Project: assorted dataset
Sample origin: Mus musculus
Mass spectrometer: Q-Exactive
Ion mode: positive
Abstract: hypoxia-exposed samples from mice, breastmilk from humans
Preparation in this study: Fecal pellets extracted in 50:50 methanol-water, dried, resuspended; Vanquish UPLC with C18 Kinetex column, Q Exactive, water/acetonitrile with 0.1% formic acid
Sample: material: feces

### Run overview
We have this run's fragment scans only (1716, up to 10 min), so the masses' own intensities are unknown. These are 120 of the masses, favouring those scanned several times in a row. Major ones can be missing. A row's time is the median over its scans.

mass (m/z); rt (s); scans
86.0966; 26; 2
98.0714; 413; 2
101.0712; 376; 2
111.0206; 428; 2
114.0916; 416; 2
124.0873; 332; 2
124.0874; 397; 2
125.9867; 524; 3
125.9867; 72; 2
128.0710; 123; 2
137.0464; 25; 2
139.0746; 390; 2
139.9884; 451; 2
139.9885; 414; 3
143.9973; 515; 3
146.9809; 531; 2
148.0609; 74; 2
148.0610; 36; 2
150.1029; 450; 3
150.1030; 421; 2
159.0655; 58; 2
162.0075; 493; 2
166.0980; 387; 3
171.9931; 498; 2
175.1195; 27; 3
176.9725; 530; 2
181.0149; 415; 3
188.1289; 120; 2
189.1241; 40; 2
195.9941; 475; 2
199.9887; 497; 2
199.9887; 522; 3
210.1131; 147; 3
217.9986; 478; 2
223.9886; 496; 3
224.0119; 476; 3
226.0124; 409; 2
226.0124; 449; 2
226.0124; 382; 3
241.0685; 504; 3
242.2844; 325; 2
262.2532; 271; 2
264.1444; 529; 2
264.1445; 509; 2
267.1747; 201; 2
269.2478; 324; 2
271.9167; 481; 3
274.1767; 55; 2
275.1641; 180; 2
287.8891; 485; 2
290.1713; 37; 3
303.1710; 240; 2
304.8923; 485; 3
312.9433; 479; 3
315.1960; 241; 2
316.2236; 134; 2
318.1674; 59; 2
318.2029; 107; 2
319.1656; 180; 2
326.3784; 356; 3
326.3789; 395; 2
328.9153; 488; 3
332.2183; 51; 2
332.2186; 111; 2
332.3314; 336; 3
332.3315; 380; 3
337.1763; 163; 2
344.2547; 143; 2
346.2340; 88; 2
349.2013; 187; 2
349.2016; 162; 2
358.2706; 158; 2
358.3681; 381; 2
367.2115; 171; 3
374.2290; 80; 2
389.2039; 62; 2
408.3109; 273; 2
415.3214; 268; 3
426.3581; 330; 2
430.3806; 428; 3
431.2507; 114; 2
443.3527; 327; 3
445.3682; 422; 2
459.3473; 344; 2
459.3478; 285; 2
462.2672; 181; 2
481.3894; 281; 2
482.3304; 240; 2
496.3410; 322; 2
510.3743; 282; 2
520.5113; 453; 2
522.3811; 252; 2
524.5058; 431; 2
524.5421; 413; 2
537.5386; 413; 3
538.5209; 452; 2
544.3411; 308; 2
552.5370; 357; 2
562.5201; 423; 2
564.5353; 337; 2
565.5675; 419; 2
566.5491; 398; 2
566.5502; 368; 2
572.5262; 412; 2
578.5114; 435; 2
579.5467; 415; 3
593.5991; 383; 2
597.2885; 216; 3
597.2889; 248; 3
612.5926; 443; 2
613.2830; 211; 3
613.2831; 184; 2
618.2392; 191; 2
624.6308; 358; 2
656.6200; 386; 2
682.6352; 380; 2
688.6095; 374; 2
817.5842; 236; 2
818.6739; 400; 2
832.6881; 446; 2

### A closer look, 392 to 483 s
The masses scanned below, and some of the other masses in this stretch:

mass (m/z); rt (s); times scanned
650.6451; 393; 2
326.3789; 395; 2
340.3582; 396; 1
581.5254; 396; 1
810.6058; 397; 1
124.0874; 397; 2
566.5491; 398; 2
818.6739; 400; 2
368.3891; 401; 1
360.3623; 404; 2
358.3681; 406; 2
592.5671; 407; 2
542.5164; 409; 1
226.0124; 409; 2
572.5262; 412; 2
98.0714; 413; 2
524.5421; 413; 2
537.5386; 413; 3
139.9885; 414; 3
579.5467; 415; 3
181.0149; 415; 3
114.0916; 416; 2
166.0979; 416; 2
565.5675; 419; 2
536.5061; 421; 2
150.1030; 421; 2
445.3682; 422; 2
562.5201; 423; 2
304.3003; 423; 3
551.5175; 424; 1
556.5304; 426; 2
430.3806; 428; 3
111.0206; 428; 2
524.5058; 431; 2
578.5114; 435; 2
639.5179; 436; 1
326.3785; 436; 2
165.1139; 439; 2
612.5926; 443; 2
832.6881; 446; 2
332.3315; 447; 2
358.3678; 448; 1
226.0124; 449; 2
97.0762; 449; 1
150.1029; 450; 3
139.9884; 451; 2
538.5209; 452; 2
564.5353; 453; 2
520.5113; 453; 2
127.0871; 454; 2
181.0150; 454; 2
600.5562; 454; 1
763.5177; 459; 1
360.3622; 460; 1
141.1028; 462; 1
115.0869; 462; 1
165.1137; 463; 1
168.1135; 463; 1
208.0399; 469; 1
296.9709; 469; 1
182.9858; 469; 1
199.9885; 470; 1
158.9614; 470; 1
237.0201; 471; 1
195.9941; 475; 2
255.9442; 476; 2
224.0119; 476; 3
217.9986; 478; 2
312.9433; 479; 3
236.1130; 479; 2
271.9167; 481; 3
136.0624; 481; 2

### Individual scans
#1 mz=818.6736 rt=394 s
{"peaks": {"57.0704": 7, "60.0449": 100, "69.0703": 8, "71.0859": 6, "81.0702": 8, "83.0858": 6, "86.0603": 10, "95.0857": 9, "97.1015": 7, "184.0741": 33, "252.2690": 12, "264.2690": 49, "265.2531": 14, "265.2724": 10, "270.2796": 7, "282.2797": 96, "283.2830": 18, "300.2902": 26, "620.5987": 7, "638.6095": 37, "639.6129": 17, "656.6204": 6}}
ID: Neutral losses: C6H12O6 to 638.6095. Low-mass fragments fit 97.1015 C7H13+, 95.0857 C7H11+, 86.0603 C4H8NO+, 83.0858 C6H11+, 81.0702 C6H9+, 71.0859 C5H11+, 69.0703 C5H9+, 60.0449 C2H6NO+, 57.0704 C4H9+. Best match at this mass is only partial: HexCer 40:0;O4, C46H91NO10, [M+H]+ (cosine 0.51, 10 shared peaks).

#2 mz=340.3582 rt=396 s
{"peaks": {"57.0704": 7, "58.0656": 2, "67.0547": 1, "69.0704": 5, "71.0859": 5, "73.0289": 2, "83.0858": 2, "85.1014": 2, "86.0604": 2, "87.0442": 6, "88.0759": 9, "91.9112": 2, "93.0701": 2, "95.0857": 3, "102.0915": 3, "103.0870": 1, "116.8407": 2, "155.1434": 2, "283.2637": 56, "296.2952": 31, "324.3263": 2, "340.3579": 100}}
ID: Best ion formula, uncertain: C22H46NO+.

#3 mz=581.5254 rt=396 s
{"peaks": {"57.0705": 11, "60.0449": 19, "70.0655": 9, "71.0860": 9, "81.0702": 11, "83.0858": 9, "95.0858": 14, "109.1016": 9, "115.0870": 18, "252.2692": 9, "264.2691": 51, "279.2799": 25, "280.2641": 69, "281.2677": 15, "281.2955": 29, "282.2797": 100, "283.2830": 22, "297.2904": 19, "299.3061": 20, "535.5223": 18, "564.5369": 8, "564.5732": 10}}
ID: Best ion formula, uncertain: C35H69N2O4+.
Fragment ions:
- 57.0705: C4H9+
- 60.0449: C2H6NO+
- 70.0655: C4H8N+
- 71.0860: C5H11+
- 81.0702: C6H9+
- 83.0858: C6H11+
- 95.0858: C7H11+
- 109.1016: C8H13+
- 115.0870: C5H11N2O+
- 252.2692: C17H34N+
- 264.2691: C18H34N+
- 279.2799: C18H35N2+
- 280.2641: C18H34NO+
- 281.2955: C18H37N2+
- 282.2797: C18H36NO+
- 297.2904: C18H37N2O+
- 299.3061: C18H39N2O+
- 535.5223: C34H67N2O2+ (CH2O2 lost)

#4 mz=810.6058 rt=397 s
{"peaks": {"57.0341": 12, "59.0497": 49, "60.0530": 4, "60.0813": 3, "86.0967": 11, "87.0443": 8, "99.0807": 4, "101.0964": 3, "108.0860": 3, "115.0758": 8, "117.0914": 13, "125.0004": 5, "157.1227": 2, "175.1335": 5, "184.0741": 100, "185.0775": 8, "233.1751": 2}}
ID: Level 3: PC 38:4 | C46H84NO8P | [M+H]+.
Fragment ions:
- 57.0341: C3H5O+
- 59.0497: C3H7O+
- 86.0967: C5H12N+
- 87.0443: C4H7O2+
- 115.0758: C6H11O2+
- 117.0914: C6H13O2+
- 125.0004: C2H6O4P+
- 175.1335: C9H19O3+
- 184.0741: C5H15NO4P+

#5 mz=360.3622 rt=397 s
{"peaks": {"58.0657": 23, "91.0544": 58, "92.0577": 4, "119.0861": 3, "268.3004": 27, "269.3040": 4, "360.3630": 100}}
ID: Cetalkonium, CCCCCCCCCCCCCCCC[N+](C)(C)Cc1ccccc1 or a close isomer (C25H46N, [M]+). Class: Benzene and substituted derivatives.
Fragment ions:
- 58.0657: C3H8N+
- 91.0544: C7H7+
- 119.0861: C9H11+
- 268.3004: C18H38N+ (C7H8 lost)
- 360.3630: C25H46N+ (precursor)

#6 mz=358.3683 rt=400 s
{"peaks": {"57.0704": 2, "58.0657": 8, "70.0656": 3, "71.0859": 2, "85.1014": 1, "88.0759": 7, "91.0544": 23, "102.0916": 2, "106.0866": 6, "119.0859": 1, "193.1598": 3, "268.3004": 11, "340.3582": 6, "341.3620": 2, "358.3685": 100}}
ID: Ion formula C22H48NO2+; adduct and structure open.
Fragment ions:
- 57.0704: C4H9+
- 58.0657: C3H8N+
- 70.0656: C4H8N+
- 71.0859: C5H11+
- 85.1014: C6H13+
- 88.0759: C4H10NO+
- 102.0916: C5H12NO+
- 106.0866: C4H12NO2+
- 268.3004: C18H38N+ (C4H10O2 lost)
- 340.3582: C22H46NO+ (H2O lost)
- 358.3685: C22H48NO2+ (precursor)

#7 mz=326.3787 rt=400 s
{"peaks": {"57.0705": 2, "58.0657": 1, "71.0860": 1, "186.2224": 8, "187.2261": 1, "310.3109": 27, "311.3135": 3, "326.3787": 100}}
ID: Ion formula C22H48N+; adduct and structure open.

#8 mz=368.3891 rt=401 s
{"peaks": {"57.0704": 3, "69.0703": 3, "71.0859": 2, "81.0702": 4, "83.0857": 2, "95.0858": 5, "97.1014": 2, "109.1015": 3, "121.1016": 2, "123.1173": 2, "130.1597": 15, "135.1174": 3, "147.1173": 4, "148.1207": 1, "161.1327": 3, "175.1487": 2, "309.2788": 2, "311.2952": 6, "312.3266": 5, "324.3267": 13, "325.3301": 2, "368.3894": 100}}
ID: Ion C24H50NO+, likely [M+H]+ of C24H49NO; structure open.
Fragment ions:
- 57.0704: C4H9+
- 69.0703: C5H9+
- 71.0859: C5H11+
- 81.0702: C6H9+
- 83.0857: C6H11+
- 95.0858: C7H11+
- 97.1014: C7H13+
- 109.1015: C8H13+
- 121.1016: C9H13+
- 123.1173: C9H15+
- 130.1597: C8H20N+
- 135.1174: C10H15+
- 312.3266: C20H42NO+ (C4H8 lost)
- 324.3267: C21H42NO+ (C3H8 lost)
- 368.3894: C24H50NO+ (precursor)
Candidates for C24H49NO [M+H]+, with the chance of each:
- N,N-dibutylhexadecanamide, CCCCCCCCCCCCCCCC(=O)N(CCCC)CCCC 15%
- other 85%

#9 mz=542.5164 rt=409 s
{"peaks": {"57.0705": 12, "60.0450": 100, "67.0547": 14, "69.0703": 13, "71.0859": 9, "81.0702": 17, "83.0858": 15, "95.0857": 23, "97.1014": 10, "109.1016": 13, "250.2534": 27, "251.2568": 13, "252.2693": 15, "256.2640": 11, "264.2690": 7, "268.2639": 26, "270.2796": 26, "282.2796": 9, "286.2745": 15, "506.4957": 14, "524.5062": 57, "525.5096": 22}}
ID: Ion C33H68NO4+, likely [M+H]+ of C33H67NO4; structure open. Class: Sphingolipids.
Fragment ions:
- 57.0705: C4H9+
- 60.0450: C2H6NO+
- 67.0547: C5H7+
- 69.0703: C5H9+
- 71.0859: C5H11+
- 81.0702: C6H9+
- 83.0858: C6H11+
- 95.0857: C7H11+
- 97.1014: C7H13+
- 109.1016: C8H13+
- 250.2534: C17H32N+
- 252.2693: C17H34N+
- 256.2640: C16H34NO+
- 264.2690: C18H34N+
- 268.2639: C17H34NO+
- 270.2796: C17H36NO+
- 282.2796: C18H36NO+
- 286.2745: C17H36NO2+
- 506.4957: C33H64NO2+ (2 H2O lost)
- 524.5062: C33H66NO3+ (H2O lost)

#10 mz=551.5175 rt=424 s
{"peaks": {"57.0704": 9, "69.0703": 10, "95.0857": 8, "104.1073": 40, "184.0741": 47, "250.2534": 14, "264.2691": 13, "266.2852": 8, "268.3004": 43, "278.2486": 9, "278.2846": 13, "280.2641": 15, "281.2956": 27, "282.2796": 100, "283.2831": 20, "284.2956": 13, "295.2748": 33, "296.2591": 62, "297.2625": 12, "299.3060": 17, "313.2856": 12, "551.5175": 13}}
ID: Low-mass fragments fit 104.1073 C5H14NO+, 95.0857 C7H11+, 69.0703 C5H9+, 57.0704 C4H9+.

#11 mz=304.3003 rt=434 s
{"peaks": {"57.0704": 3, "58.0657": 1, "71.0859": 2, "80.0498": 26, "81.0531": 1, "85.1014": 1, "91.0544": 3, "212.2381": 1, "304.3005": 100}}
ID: Ion formula C21H38N+; adduct and structure open.
Fragment ions:
- 57.0704: C4H9+
- 58.0657: C3H8N+
- 71.0859: C5H11+
- 80.0498: C5H6N+
- 85.1014: C6H13+
- 91.0544: C7H7+
- 212.2381: C14H30N+ (C7H8 lost)
- 304.3005: C21H38N+ (precursor)

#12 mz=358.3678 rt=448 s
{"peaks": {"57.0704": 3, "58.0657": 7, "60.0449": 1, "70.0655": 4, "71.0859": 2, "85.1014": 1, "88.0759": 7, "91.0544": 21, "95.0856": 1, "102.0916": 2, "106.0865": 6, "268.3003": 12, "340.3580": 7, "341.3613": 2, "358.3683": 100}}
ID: Ion formula C22H48NO2+; adduct and structure open.
Fragment ions:
- 57.0704: C4H9+
- 58.0657: C3H8N+
- 60.0449: C2H6NO+
- 70.0655: C4H8N+
- 71.0859: C5H11+
- 85.1014: C6H13+
- 88.0759: C4H10NO+
- 95.0856: C7H11+
- 102.0916: C5H12NO+
- 106.0865: C4H12NO2+
- 268.3003: C18H38N+ (C4H10O2 lost)
- 340.3580: C22H46NO+ (H2O lost)
- 358.3683: C22H48NO2+ (precursor)

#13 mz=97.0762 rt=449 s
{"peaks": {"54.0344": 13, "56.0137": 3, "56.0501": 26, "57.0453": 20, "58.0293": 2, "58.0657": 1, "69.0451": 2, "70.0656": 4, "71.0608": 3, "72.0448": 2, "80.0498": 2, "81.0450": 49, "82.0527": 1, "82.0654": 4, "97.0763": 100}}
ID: Ion formula C5H9N2+; adduct and structure open.
Fragment ions:
- 54.0344: C3H4N+ (C2H5N lost)
- 56.0501: C3H6N+ (C2H3N lost)
- 57.0453: C2H5N2+ (C3H4 lost)
- 70.0656: C4H8N+ (HCN lost)
- 71.0608: C3H7N2+ (C2H2 lost)
- 81.0450: C4H5N2+ (CH4 lost)
- 97.0763: C5H9N2+ (precursor)

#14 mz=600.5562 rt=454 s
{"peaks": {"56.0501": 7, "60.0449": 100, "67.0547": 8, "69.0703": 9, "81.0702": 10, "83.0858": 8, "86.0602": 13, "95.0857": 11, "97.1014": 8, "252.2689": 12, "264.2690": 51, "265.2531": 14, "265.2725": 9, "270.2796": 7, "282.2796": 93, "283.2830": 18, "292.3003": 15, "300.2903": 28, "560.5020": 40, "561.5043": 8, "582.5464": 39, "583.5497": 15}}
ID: Ion formula C36H74NO5+; adduct and structure open.
Fragment ions:
- 56.0501: C3H6N+
- 60.0449: C2H6NO+
- 67.0547: C5H7+
- 69.0703: C5H9+
- 81.0702: C6H9+
- 83.0858: C6H11+
- 86.0602: C4H8NO+
- 95.0857: C7H11+
- 97.1014: C7H13+
- 252.2689: C17H34N+
- 264.2690: C18H34N+
- 265.2531: C18H33O+
- 270.2796: C17H36NO+
- 282.2796: C18H36NO+
- 292.3003: C20H38N+
- 300.2903: C18H38NO2+
- 582.5464: C36H72NO4+ (H2O lost)

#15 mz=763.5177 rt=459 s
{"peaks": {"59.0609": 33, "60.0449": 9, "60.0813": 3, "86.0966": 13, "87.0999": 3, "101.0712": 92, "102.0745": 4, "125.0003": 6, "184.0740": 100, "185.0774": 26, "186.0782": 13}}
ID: Low-mass fragments fit 101.0712 C4H9N2O+, 86.0966 C5H12N+, 60.0449 C2H6NO+, 59.0609 C2H7N2+.

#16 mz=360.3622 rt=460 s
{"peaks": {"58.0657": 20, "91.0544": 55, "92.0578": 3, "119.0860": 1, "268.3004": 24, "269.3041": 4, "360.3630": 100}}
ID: Cetalkonium, CCCCCCCCCCCCCCCC[N+](C)(C)Cc1ccccc1 or a close isomer (C25H46N, [M]+). Class: Benzene and substituted derivatives.
Fragment ions:
- 58.0657: C3H8N+
- 91.0544: C7H7+
- 268.3004: C18H38N+ (C7H8 lost)
- 360.3630: C25H46N+ (precursor)

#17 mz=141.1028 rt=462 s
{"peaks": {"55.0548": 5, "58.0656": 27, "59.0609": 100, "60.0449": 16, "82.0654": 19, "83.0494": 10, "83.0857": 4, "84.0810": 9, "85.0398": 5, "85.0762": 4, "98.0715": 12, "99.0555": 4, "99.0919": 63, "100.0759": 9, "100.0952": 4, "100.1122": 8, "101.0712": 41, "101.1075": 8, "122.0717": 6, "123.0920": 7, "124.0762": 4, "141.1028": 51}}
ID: Ion formula C7H13N2O+; adduct and structure open.
Fragment ions:
- 55.0548: C4H7+ (C3H6N2O lost)
- 58.0656: C3H8N+ (C4H5NO lost)
- 59.0609: C2H7N2+ (C5H6O lost)
- 60.0449: C2H6NO+ (C5H7N lost)
- 82.0654: C5H8N+ (C2H5NO lost)
- 83.0494: C5H7O+ (C2H6N2 lost)
- 84.0810: C5H10N+ (C2H3NO lost)
- 85.0398: C3H5N2O+ (C4H8 lost)
- 85.0762: C4H9N2+ (C3H4O lost)
- 99.0555: C4H7N2O+ (C3H6 lost)
- 99.0919: C5H11N2+ (C2H2O lost)
- 100.0759: C5H10NO+ (C2H3N lost)
- 101.0712: C4H9N2O+ (C3H4 lost)
- 123.0920: C7H11N2+ (H2O lost)
- 141.1028: C7H13N2O+ (precursor)

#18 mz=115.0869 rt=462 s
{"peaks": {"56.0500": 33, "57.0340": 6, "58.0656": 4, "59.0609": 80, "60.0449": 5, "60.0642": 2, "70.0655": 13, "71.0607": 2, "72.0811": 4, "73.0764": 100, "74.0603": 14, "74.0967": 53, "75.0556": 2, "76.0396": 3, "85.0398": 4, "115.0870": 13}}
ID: Ion C5H11N2O+, likely [M+H]+ of C5H10N2O; structure open.
Fragment ions:
- 56.0500: C3H6N+ (C2H5NO lost)
- 57.0340: C3H5O+ (C2H6N2 lost)
- 59.0609: C2H7N2+ (C3H4O lost)
- 60.0449: C2H6NO+ (C3H5N lost)
- 70.0655: C4H8N+ (CH3NO lost)
- 73.0764: C3H9N2+ (C2H2O lost)
- 74.0603: C3H8NO+ (C2H3N lost)
- 85.0398: C3H5N2O+ (C2H6 lost)
- 115.0870: C5H11N2O+ (precursor)

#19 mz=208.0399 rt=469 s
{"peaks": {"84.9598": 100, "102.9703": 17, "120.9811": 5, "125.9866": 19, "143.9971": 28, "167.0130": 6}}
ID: Probably not a sample metabolite as such: calcium adduct ion, CaC7H10N3O2+.

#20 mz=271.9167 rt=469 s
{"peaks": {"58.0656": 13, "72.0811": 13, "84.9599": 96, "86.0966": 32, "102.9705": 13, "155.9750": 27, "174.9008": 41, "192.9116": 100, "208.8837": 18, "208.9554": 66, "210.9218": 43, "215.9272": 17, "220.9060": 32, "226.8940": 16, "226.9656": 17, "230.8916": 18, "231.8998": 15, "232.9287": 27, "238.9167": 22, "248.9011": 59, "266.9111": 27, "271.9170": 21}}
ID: Likely inorganic or metal-containing ion.

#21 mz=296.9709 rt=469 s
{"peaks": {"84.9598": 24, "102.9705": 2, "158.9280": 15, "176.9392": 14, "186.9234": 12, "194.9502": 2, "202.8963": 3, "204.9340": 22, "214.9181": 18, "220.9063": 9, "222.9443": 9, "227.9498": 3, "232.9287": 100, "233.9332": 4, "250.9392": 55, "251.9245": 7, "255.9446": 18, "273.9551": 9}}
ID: Likely inorganic or metal-containing ion.

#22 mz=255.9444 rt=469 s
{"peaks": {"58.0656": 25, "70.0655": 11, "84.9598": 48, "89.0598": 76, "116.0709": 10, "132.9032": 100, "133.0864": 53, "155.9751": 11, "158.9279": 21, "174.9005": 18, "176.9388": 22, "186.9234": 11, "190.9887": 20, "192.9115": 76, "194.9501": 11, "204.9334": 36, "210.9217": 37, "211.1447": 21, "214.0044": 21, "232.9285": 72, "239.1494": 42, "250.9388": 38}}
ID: Likely inorganic or metal-containing ion.

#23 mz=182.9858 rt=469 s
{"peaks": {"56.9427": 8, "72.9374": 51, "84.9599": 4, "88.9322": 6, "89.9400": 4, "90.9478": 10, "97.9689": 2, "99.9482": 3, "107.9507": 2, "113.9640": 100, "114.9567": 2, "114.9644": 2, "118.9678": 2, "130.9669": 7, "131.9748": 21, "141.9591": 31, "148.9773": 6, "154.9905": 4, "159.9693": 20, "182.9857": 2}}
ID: Likely inorganic or metal-containing ion.

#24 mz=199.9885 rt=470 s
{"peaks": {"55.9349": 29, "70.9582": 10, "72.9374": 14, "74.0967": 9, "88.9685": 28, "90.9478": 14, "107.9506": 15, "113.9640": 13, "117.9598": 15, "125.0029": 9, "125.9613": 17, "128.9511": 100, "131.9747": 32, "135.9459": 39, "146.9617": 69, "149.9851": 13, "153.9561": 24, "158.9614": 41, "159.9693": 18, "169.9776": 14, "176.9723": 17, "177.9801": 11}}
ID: Likely inorganic or metal-containing ion.

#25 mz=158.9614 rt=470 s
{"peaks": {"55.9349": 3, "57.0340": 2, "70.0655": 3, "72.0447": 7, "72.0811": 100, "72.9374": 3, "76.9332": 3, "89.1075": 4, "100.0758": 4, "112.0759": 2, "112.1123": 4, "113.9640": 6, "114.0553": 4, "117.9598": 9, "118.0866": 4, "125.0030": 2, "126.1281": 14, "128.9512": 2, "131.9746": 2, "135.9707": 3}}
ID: Likely salt cluster ion. A better scan would help confirm this.

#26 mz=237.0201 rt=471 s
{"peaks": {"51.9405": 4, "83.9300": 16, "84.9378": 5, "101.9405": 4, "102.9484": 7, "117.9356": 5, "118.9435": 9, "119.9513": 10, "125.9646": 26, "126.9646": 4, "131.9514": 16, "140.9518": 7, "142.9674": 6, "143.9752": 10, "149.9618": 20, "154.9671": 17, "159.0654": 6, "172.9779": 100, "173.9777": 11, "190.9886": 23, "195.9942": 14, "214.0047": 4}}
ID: Likely inorganic or metal-containing ion.

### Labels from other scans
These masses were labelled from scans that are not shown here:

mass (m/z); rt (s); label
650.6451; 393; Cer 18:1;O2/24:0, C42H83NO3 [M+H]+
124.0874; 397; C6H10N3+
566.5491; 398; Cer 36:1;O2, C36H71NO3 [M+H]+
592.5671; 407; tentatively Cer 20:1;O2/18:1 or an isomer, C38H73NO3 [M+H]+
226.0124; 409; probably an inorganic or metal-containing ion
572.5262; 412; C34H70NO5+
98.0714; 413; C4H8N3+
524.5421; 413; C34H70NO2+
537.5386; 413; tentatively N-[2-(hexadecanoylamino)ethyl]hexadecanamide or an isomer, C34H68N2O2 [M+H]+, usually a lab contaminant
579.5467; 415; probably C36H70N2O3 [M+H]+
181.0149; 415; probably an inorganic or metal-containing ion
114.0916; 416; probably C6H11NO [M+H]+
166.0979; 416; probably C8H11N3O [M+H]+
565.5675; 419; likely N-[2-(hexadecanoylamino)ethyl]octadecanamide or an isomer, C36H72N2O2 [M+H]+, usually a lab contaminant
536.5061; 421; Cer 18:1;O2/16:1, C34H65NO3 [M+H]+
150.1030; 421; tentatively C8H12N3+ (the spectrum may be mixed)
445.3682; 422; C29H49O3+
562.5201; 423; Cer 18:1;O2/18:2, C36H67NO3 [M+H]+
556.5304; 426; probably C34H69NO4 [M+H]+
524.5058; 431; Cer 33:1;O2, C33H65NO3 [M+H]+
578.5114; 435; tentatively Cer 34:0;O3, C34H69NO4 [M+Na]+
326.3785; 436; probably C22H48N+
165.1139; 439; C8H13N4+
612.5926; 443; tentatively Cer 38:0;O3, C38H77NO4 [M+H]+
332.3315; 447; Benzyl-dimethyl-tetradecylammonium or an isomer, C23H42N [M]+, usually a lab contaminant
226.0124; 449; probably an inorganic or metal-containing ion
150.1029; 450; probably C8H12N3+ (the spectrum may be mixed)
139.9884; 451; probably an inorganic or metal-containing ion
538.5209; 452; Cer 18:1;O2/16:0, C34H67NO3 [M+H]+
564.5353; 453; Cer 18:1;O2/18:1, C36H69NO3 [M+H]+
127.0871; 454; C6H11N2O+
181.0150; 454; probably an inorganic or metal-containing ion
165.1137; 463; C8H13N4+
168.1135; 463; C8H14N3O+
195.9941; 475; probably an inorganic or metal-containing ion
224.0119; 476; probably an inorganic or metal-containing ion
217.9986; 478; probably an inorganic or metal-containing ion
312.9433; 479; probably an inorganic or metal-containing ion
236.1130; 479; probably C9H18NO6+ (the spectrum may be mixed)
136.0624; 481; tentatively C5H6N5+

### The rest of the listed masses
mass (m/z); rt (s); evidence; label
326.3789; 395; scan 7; probably C22H48N+
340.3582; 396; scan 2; tentatively C22H46NO+
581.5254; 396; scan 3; tentatively C35H69N2O4+
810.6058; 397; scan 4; PC 38:4, C46H84NO8P [M+H]+
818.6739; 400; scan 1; unknown
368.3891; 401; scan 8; probably C24H49NO [M+H]+
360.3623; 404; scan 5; Cetalkonium or an isomer, C25H46N [M]+, usually a lab contaminant
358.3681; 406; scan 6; C22H48NO2+
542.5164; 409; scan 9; probably C33H67NO4 [M+H]+
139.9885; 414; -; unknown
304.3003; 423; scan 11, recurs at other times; C21H38N+ (perhaps background, or a peak's tail)
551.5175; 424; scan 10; unknown
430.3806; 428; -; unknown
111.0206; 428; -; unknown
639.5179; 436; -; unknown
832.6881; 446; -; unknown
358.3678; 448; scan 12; C22H48NO2+
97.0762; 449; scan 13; C5H9N2+
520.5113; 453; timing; probably [M+H-H2O]+ of the molecule that gives 538.5209 (Cer 18:1;O2/16:0)
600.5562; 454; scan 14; C36H74NO5+
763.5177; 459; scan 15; unknown
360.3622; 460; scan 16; Cetalkonium or an isomer, C25H46N [M]+, usually a lab contaminant
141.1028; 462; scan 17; C7H13N2O+
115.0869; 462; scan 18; probably C5H10N2O [M+H]+
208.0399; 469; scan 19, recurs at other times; probably a calcium adduct ion (perhaps background, or a peak's tail)
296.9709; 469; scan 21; probably an inorganic or metal-containing ion
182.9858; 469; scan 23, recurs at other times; probably an inorganic or metal-containing ion (perhaps background, or a peak's tail)
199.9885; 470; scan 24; probably an inorganic or metal-containing ion
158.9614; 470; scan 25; probably a salt cluster ion
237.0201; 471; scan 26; probably an inorganic or metal-containing ion
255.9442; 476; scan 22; probably an inorganic or metal-containing ion
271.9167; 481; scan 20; probably an inorganic or metal-containing ion

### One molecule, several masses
- At 452 s, 2 masses probably come from one molecule, Cer 18:1;O2/16:0 (C34H67NO3): 538.5209 [M+H]+ and 520.5113 [M+H-H2O]+.